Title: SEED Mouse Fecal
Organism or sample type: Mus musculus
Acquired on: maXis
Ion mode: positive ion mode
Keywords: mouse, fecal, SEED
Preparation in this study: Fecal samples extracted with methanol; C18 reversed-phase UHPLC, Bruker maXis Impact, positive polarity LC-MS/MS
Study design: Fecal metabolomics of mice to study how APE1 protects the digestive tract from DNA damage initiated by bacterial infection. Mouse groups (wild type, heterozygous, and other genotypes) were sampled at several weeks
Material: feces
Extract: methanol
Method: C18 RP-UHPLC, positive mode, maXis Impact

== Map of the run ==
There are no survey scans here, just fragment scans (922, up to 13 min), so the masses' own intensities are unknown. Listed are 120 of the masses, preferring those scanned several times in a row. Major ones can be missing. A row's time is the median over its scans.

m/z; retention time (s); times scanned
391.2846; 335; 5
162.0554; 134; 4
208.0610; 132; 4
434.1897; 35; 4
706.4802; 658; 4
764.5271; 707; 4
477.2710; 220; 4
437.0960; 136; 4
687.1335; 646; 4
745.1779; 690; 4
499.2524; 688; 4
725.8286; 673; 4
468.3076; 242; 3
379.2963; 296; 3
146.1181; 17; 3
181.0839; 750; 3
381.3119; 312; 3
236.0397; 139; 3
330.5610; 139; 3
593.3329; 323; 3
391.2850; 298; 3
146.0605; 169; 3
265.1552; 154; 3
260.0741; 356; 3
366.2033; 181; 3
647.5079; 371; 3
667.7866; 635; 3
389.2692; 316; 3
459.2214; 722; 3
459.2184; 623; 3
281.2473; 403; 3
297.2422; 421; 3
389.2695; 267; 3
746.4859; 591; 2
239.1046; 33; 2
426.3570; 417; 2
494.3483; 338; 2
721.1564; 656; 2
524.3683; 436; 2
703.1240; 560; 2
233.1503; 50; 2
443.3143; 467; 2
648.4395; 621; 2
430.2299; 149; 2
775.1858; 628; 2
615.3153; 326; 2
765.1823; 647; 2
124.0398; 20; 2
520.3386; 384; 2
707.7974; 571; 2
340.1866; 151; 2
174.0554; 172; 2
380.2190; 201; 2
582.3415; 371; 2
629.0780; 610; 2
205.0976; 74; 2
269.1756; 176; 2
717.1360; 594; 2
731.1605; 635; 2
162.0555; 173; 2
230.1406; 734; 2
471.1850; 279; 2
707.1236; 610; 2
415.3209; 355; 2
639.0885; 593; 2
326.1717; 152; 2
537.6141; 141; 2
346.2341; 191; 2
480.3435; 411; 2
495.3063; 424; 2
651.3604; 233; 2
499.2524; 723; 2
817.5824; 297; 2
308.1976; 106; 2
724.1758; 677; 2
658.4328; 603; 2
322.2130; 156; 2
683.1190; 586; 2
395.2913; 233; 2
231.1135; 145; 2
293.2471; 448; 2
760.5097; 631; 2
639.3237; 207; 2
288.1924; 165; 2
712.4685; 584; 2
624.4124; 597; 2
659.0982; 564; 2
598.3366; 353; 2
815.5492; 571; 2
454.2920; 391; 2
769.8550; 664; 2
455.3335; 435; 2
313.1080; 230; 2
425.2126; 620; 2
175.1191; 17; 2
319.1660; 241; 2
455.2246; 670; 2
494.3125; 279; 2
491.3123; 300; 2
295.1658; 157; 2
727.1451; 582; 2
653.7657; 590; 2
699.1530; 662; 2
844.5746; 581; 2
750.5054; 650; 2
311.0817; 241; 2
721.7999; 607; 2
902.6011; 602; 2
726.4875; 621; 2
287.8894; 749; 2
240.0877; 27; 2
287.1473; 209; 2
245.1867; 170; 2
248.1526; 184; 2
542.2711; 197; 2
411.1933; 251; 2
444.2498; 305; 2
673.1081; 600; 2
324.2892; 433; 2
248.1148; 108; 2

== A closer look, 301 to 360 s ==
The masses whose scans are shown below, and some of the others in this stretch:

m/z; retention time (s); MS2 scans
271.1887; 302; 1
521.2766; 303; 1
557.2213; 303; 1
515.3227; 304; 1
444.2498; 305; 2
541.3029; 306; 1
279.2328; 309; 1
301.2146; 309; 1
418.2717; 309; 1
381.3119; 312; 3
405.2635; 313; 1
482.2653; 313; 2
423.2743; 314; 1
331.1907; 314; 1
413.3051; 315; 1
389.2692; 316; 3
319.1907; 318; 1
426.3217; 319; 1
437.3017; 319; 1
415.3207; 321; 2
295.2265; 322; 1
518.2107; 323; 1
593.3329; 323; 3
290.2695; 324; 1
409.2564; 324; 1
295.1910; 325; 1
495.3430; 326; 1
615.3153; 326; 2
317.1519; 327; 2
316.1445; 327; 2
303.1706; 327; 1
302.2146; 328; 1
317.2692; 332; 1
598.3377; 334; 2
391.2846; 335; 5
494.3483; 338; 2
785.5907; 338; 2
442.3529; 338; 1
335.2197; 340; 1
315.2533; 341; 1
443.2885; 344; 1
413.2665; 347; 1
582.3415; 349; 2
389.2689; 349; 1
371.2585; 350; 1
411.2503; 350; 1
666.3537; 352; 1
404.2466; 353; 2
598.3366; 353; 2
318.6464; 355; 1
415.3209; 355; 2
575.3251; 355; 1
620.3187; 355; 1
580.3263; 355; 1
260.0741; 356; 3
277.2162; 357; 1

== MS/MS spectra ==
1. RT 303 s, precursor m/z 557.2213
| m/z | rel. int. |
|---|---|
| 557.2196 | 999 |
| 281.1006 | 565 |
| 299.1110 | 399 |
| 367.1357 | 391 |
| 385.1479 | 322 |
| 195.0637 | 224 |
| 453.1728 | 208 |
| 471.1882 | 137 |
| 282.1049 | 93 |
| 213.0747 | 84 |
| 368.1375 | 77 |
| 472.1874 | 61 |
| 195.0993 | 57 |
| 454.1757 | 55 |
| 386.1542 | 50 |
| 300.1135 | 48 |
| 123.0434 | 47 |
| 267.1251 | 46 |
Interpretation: Likely CC(O)CC(=O)OC(C)CC(=O)OC(C)CC(=O)OC(C)CC(=O)OC(C)CC(=O)OC(C)CC(=O)O (C24H38O13, [M+Na]+). Likely class: Carboxylic acids and derivatives.
Ranked candidates for C24H38O13 [M+Na]+:
  CC(O)CC(=O)OC(C)CC(=O)OC(C)CC(=O)OC(C)CC(=O)OC(C)CC(=O)OC(C)CC(=O)O, p=0.76
  not listed, p=0.24

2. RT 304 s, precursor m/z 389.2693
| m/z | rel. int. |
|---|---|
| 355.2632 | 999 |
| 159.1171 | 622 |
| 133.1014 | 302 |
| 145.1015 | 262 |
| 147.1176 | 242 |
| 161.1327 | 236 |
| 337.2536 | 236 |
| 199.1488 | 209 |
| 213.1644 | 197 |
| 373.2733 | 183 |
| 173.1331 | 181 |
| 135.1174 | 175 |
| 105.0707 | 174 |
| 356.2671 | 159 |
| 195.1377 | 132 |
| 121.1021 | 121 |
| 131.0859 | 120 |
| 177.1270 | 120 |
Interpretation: The ion is C24H37O4+. Likely class: Steroids and steroid derivatives.

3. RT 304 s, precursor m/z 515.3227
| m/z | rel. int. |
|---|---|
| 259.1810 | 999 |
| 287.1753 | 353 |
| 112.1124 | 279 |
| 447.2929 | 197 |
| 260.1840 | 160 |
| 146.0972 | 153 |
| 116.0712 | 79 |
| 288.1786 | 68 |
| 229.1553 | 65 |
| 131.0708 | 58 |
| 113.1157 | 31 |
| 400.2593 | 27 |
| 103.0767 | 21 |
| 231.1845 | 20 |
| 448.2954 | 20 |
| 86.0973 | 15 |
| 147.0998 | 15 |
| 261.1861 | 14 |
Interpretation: C28H43N4O5+; most likely C28H42N4O5 as [M+H]+. No structure assigned. Likely class: Carboxylic acids and derivatives.

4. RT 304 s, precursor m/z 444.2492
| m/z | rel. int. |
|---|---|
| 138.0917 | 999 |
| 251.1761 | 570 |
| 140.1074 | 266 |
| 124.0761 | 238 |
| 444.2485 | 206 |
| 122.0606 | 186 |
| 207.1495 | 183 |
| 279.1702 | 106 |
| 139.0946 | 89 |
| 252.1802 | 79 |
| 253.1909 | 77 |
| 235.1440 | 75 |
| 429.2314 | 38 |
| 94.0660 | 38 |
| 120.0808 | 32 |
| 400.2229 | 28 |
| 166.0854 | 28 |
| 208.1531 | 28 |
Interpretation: Formula candidates: C24H34N3O5+, score 0.26. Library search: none.

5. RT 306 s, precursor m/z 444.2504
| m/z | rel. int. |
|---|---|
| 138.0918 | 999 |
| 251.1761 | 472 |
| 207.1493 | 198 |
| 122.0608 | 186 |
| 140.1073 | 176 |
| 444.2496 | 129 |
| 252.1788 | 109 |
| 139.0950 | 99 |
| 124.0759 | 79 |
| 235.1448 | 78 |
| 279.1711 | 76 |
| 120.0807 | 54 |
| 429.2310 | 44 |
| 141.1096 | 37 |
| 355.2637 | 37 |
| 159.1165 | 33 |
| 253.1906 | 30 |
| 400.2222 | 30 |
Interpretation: Formula candidates: C24H34N3O5+, score 0.24. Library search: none.

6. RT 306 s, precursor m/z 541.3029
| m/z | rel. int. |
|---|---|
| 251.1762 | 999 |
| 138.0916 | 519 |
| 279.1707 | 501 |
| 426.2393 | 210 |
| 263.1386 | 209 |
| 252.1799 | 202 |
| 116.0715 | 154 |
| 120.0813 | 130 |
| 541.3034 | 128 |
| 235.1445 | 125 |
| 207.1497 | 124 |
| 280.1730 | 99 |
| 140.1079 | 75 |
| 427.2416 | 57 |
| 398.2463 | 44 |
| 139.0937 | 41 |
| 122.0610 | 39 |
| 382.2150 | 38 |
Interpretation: C29H41N4O6+; most likely C29H40N4O6 as [M+H]+. No structure assigned.

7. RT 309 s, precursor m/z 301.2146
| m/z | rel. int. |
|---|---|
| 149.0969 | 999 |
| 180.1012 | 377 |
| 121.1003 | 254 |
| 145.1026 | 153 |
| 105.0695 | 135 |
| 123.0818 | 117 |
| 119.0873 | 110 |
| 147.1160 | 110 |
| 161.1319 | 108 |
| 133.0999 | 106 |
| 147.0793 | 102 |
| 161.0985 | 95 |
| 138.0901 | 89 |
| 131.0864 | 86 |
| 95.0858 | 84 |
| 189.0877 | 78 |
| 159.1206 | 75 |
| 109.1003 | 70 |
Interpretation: Best ion formula, uncertain: C20H29O2+. This scan alone may not settle the call.

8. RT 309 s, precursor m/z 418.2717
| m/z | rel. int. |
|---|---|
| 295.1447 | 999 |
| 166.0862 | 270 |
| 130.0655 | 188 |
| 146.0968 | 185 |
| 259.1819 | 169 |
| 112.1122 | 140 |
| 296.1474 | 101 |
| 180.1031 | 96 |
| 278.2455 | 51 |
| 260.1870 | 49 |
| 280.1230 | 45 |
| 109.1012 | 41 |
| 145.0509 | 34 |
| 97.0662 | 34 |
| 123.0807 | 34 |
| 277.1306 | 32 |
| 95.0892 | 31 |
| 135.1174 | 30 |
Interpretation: By mass alone: 146.0968 C10H12N+, 130.0655 C9H8N+, 112.1122 C7H14N+. Formula: undetermined. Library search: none.

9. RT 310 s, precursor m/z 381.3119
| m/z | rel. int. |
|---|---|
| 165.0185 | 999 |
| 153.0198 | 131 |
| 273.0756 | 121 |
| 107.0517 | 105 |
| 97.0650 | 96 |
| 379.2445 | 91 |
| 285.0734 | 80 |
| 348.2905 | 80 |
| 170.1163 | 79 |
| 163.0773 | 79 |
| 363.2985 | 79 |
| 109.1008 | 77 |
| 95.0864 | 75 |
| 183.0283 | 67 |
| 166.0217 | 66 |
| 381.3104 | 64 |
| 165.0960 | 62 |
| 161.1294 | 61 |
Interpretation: Best ion formula, uncertain: C22H41N2O3+. This scan alone may not settle the call. Much of the strong signal is not assigned to this ion.

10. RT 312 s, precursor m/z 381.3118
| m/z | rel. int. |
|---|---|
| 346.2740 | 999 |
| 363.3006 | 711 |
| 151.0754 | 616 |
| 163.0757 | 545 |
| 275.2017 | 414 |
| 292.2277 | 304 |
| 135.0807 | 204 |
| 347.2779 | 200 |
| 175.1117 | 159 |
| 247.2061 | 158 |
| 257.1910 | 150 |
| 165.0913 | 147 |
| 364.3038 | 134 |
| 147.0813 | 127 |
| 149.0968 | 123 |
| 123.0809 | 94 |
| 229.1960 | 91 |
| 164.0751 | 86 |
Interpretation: Mass differences fit H2O to 363.3006, H2O + NH3 to 346.2740. Best ion formula, uncertain: C22H41N2O3+.

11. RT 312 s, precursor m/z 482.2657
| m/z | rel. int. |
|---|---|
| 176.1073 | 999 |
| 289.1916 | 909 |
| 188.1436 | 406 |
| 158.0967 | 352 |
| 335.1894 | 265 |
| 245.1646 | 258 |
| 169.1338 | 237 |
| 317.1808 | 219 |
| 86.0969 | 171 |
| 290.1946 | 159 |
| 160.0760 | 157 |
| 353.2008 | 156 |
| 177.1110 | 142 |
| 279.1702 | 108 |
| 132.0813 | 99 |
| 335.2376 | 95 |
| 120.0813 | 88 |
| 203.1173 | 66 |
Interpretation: By mass alone: 132.0813 C9H10N+, 120.0813 C8H10N+, 86.0969 C5H12N+. Formula: undetermined. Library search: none.

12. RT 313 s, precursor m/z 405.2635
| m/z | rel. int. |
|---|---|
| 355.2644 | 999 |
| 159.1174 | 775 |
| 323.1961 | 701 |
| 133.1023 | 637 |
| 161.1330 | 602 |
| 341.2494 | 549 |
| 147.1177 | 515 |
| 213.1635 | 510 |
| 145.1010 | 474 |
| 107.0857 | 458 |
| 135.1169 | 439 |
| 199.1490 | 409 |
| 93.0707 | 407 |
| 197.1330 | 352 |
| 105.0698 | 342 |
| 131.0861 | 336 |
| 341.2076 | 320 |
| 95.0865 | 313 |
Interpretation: Mass differences fit CH2O2 + H2O to 341.2494. The ion is C24H37O5+. Likely class: Steroids and steroid derivatives.

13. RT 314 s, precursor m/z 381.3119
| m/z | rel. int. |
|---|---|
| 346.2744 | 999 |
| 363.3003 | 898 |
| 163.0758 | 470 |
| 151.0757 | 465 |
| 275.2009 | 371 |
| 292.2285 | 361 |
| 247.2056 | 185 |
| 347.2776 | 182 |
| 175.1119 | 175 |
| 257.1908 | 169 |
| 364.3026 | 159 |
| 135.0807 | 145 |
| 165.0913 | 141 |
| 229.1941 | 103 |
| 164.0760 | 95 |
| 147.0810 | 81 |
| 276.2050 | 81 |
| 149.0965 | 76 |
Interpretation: Mass differences fit H2O to 363.3003, H2O + NH3 to 346.2744. Best ion formula, uncertain: C22H41N2O3+.

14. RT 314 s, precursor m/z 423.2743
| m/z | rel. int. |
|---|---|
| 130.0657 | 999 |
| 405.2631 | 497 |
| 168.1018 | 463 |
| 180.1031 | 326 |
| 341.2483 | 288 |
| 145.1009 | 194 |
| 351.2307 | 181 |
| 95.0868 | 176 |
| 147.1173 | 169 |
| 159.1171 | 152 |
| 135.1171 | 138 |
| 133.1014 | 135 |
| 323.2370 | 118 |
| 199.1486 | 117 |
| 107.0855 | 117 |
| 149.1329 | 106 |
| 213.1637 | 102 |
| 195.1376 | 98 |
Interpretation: Mass differences fit H2O to 405.2631. Best ion formula, uncertain: C24H39O6+. This scan alone may not settle the call.

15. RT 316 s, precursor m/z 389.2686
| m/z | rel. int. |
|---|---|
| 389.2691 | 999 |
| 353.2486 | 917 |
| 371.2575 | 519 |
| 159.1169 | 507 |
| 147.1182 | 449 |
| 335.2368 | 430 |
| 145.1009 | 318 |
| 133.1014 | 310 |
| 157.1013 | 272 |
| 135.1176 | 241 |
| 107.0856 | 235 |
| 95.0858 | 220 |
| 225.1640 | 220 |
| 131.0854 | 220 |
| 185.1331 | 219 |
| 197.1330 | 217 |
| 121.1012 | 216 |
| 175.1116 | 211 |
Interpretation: Mass differences fit H2O to 371.2575, 2 H2O to 353.2486, 3 H2O to 335.2368. C24H37O4+; most likely C24H40O6 as [M+H-2H2O]+. No structure assigned. Likely class: Steroids and steroid derivatives.
Ranked candidates:
  3beta,7alpha,12alpha-Trihydroxychol-5-en-24-oic Acid, CC(CCC(=O)O)C1CCC2C3C(O)C=C4CC(O)CCC4(C)C3CC(O)C12C as [M+H-H2O]+, p=0.11
  CC(CCC(=O)O)C1CCC2C3C(O)C(O)C4CC(O)CCC4(C)C3CC(O)C12C as [M+H-2H2O]+, p=0.05
  CC(CCC(=O)O)C1CCC2C3C(=O)C(O)C4CC(O)CCC4(C)C3CCC12C as [M+H-H2O]+, p=0.04
  not listed, p=0.80

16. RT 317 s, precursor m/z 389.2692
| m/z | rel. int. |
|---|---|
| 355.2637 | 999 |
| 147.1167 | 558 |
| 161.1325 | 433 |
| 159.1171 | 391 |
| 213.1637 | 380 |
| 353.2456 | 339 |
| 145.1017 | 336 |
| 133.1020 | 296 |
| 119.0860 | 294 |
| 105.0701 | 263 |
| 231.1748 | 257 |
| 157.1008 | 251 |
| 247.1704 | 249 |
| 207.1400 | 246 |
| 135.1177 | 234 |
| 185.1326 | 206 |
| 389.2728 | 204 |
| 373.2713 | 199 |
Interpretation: The ion is C24H37O4+. Likely class: Steroids and steroid derivatives.

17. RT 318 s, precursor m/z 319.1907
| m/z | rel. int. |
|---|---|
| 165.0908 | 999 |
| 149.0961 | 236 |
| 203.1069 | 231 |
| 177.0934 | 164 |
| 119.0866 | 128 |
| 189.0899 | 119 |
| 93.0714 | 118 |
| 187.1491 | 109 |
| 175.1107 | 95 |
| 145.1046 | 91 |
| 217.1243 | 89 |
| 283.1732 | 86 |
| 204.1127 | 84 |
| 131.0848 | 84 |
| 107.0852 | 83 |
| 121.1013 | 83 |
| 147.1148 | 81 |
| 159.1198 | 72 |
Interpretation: Mass differences fit C5H8O4 to 187.1491. C19H27O4+; most likely C19H26O4 as [M+H]+. No structure assigned.

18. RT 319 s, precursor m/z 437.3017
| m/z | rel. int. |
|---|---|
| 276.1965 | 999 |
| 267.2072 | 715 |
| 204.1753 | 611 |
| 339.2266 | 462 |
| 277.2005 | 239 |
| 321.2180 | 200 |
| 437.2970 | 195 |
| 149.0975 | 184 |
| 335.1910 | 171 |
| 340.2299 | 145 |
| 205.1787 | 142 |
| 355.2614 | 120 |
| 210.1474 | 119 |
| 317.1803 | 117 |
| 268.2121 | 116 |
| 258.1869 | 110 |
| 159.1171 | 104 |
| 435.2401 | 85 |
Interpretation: The ion is C27H42NaO3+. This ion alone may not settle the call. Much of the strong signal is not assigned to this ion.

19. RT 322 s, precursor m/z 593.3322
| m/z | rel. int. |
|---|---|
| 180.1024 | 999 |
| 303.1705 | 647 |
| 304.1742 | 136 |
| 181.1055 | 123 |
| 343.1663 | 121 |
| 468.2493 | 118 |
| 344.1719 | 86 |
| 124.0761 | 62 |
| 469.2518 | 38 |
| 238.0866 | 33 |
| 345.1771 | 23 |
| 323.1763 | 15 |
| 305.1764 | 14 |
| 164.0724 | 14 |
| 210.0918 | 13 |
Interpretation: Tentatively Urobilinogen, CCC1=C(C)C(Cc2[nH]c(Cc3[nH]c(CC4NC(=O)C(C)=C4CC)c(C)c3CCC(=O)O)c(CCC(=O)O)c2C)NC1=O (C33H44N4O6, [M+H]+).
Ranked candidates for C33H44N4O6 [M+H]+:
  Urobilinogen, CCC1=C(C)C(Cc2[nH]c(Cc3[nH]c(CC4NC(=O)C(C)=C4CC)c(C)c3CCC(=O)O)c(CCC(=O)O)c2C)NC1=O, p=0.65
  CCC1=C(C)C(Cc2[nH]c(Cc3[nH]c(CC4NC(=O)C(CC)=C4C)c(C)c3CCC(=O)O)c(CCC(=O)O)c2C)NC1=O, p=0.06
  not listed, p=0.29

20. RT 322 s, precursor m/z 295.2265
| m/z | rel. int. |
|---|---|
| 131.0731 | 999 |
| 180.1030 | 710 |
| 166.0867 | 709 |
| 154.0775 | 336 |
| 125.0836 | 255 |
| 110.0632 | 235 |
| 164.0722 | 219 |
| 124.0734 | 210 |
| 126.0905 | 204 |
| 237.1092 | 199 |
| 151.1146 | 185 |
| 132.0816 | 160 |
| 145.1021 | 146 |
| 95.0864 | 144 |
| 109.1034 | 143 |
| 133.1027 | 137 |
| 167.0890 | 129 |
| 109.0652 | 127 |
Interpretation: The ion is C18H31O3+. This scan alone may not settle the call. Much of the strong signal is not assigned to this ion.

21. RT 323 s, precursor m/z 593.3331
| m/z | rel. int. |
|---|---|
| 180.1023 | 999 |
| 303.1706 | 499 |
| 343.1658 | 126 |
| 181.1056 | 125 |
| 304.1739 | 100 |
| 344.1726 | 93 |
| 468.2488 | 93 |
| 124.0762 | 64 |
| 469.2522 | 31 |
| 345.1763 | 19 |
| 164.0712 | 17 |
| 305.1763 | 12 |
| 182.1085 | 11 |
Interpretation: Tentatively Urobilinogen, CCC1=C(C)C(Cc2[nH]c(Cc3[nH]c(CC4NC(=O)C(C)=C4CC)c(C)c3CCC(=O)O)c(CCC(=O)O)c2C)NC1=O (C33H44N4O6, [M+H]+).
Ranked candidates for C33H44N4O6 [M+H]+:
  Urobilinogen, CCC1=C(C)C(Cc2[nH]c(Cc3[nH]c(CC4NC(=O)C(C)=C4CC)c(C)c3CCC(=O)O)c(CCC(=O)O)c2C)NC1=O, p=0.69
  CCC1=C(C)C(Cc2[nH]c(Cc3[nH]c(CC4NC(=O)C(CC)=C4C)c(C)c3CCC(=O)O)c(CCC(=O)O)c2C)NC1=O, p=0.06
  not listed, p=0.25

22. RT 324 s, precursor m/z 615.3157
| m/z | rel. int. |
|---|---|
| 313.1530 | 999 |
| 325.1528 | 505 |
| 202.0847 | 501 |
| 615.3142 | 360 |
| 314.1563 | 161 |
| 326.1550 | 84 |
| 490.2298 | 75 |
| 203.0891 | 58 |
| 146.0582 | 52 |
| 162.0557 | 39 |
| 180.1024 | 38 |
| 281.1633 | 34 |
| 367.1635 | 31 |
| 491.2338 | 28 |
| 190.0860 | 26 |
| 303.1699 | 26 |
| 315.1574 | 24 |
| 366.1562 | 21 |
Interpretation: Elutes with scan 19, and the two masses fit one molecule, C33H44N4O6, as [M+H]+ there and [M+Na]+ here. Likely Urobilinogen, CCC1=C(C)C(Cc2[nH]c(Cc3[nH]c(CC4NC(=O)C(C)=C4CC)c(C)c3CCC(=O)O)c(CCC(=O)O)c2C)NC1=O (C33H44N4O6, [M+Na]+).
Ranked candidates for C33H44N4O6 [M+Na]+:
  Urobilinogen, CCC1=C(C)C(Cc2[nH]c(Cc3[nH]c(CC4NC(=O)C(C)=C4CC)c(C)c3CCC(=O)O)c(CCC(=O)O)c2C)NC1=O, p=0.72
  CCC1=C(C)C(Cc2[nH]c(Cc3[nH]c(CC4NC(=O)C(CC)=C4C)c(C)c3CCC(=O)O)c(CCC(=O)O)c2C)NC1=O, p=0.08
  not listed, p=0.20

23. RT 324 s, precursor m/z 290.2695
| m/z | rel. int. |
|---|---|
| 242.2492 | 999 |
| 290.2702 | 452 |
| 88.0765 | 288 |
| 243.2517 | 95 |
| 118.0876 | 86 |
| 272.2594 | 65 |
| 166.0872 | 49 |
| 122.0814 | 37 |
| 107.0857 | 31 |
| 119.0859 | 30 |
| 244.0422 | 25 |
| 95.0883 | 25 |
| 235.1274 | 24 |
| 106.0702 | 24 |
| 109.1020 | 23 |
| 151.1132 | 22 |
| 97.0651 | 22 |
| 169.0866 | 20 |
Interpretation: C16H36NO3+; most likely C16H35NO3 as [M+H]+. No structure assigned. Likely class: Organonitrogen compounds.
Ranked candidates for C16H35NO3 [M+H]+:
  N,N-bis(2-hydroxyethyl)dodecan-1-amine oxide, CCCCCCCCCCCC[N+]([O-])(CCO)CCO, p=0.46
  not listed, p=0.54

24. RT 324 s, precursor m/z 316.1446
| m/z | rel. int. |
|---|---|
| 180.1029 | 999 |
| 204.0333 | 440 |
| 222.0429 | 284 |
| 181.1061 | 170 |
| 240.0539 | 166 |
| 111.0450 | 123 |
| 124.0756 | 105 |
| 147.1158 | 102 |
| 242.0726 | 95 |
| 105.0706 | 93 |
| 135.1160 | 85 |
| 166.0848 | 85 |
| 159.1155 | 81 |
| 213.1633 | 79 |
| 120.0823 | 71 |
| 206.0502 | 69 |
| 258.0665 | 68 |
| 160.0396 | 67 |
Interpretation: By mass alone: 105.0706 C8H9+. Formula: undetermined. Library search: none.

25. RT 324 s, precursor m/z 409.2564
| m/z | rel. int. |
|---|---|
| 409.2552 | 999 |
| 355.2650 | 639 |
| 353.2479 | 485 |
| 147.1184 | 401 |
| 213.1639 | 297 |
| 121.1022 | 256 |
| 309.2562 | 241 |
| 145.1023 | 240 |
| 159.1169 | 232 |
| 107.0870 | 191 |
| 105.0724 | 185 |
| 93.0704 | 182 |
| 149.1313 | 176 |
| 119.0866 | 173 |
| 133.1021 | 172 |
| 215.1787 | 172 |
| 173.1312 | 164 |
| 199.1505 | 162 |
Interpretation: Best ion formula, uncertain: C23H37O6+. This scan alone may not settle the call.

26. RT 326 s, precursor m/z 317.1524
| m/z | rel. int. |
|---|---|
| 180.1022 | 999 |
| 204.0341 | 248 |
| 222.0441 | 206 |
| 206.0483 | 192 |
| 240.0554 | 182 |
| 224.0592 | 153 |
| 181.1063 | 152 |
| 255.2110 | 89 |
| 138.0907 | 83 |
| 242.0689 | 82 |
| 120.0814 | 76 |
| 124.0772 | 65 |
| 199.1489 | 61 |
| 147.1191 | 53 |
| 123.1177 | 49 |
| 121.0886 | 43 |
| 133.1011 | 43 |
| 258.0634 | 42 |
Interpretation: By mass alone: 124.0772 C7H10NO+, 120.0814 C8H10N+. Formula candidates: C14H25N2O4S+, score 0.09. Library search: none.

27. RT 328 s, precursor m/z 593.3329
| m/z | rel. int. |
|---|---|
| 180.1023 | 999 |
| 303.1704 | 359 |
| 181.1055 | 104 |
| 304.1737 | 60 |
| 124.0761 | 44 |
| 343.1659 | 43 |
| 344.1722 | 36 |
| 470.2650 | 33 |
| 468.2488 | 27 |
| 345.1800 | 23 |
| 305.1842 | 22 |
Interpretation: Appears at about the same time as scan 22, and the two masses fit one molecule, C33H44N4O6, as [M+Na]+ there and [M+H]+ here. Tentatively Urobilinogen, CCC1=C(C)C(Cc2[nH]c(Cc3[nH]c(CC4NC(=O)C(C)=C4CC)c(C)c3CCC(=O)O)c(CCC(=O)O)c2C)NC1=O (C33H44N4O6, [M+H]+). Likely class: Tetrapyrroles and derivatives.
Ranked candidates for C33H44N4O6 [M+H]+:
  Urobilinogen, CCC1=C(C)C(Cc2[nH]c(Cc3[nH]c(CC4NC(=O)C(C)=C4CC)c(C)c3CCC(=O)O)c(CCC(=O)O)c2C)NC1=O, p=0.65
  CCC1=C(C)C(Cc2[nH]c(Cc3[nH]c(CC4NC(=O)C(CC)=C4C)c(C)c3CCC(=O)O)c(CCC(=O)O)c2C)NC1=O, p=0.06
  not listed, p=0.29

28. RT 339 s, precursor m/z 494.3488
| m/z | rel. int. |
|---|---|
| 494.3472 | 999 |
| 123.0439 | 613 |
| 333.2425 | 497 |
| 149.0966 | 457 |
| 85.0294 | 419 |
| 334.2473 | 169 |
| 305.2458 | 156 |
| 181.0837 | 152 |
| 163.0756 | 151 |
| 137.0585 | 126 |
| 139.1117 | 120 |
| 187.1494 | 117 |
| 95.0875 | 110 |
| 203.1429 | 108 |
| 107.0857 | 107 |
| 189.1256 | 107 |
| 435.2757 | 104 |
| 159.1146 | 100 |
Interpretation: Mass differences fit C3H9N to 435.2757. Best ion formula, uncertain: C28H48NO6+.

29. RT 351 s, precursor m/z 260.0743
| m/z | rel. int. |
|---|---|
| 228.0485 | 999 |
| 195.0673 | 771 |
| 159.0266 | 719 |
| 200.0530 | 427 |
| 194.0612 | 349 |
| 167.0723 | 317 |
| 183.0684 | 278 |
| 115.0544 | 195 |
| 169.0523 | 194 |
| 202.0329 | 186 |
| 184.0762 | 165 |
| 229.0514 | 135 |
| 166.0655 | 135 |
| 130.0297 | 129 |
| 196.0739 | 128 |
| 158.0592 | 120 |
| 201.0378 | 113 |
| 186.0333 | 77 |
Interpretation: Mass differences fit CH4O to 228.0485, C2H4O2 to 200.0530. C14H14NO2S+; most likely C14H13NO2S as [M+H]+. No structure assigned.
Ranked candidates for C14H13NO2S [M+H]+:
  COC(=O)C1=CSC(C)c2c1[nH]c1ccccc21, p=0.11
  not listed, p=0.89

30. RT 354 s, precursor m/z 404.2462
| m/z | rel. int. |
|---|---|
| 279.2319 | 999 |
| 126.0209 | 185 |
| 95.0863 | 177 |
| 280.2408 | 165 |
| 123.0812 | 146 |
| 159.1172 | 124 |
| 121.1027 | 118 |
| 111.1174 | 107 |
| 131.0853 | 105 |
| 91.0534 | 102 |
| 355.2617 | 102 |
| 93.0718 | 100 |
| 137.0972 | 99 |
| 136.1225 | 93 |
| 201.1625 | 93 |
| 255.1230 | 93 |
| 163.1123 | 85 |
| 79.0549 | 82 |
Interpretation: A weak lead: FA 18:2;O amide of taurine, C20H37NO5S, [M+H]+. This scan alone may not settle the call.

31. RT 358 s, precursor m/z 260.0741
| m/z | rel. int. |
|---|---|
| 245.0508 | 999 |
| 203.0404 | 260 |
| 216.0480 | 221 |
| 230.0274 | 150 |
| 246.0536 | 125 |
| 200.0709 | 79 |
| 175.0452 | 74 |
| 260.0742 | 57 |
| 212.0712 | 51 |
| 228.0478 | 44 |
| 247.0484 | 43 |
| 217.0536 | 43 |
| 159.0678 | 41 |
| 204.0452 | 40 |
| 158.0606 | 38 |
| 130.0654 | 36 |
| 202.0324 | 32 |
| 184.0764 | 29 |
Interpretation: C14H14NO2S+; most likely C14H13NO2S as [M+H]+. No structure assigned.

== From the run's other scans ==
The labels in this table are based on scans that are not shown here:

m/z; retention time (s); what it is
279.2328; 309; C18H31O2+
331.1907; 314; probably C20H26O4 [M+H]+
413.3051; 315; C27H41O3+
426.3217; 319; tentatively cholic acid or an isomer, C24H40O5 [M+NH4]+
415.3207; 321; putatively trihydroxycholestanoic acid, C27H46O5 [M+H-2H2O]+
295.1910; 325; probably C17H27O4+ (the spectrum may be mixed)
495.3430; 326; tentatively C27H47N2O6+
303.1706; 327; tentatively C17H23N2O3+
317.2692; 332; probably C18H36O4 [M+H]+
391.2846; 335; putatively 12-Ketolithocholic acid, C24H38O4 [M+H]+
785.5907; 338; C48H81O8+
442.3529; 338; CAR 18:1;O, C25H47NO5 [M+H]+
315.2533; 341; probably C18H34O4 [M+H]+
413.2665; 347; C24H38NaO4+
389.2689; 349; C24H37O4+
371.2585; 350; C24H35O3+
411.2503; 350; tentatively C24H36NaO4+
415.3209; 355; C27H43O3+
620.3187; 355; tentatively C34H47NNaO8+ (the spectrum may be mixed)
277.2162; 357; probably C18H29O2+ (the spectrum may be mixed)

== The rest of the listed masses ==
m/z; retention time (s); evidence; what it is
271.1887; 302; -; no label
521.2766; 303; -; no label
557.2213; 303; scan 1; likely CC(O)CC(=O)OC(C)CC(=O)OC(C)CC(=O)OC(C)CC(=O)OC(C)CC(=O)OC(C)CC(=O)O, C24H38O13 [M+Na]+, usually a lab contaminant
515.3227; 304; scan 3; probably C28H42N4O5 [M+H]+
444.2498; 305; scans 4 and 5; no label
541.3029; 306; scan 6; probably C29H40N4O6 [M+H]+
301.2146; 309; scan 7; tentatively C20H29O2+
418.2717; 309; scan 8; no label
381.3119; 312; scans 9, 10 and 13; tentatively C22H41N2O3+ (the spectrum may be mixed)
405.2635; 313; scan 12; C24H37O5+
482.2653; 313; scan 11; no label
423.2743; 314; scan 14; tentatively C24H39O6+
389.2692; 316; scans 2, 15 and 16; probably C24H40O6 [M+H-2H2O]+
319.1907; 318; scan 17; probably C19H26O4 [M+H]+
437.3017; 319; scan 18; probably C27H42NaO3+ (the spectrum may be mixed)
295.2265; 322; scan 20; probably C18H31O3+ (the spectrum may be mixed)
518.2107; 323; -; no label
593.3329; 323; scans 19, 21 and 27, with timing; probably [M+H]+ of the molecule that gives 615.3153 (likely Urobilinogen)
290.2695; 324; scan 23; probably C16H35NO3 [M+H]+
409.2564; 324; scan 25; tentatively C23H37O6+
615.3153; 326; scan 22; likely Urobilinogen, C33H44N4O6 [M+Na]+
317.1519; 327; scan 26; no label
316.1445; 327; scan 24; no label
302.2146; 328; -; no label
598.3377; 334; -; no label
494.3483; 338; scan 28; tentatively C28H48NO6+
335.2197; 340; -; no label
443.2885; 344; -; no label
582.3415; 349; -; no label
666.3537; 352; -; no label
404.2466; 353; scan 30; tentatively FA 18:2;O amide of taurine, C20H37NO5S [M+H]+
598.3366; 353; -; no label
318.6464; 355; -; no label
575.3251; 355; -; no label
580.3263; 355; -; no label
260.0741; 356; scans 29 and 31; probably C14H13NO2S [M+H]+

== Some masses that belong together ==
- At 326 s, 2 masses probably come from one molecule, likely Urobilinogen (C33H44N4O6): 615.3153 [M+Na]+ and 593.3329 [M+H]+.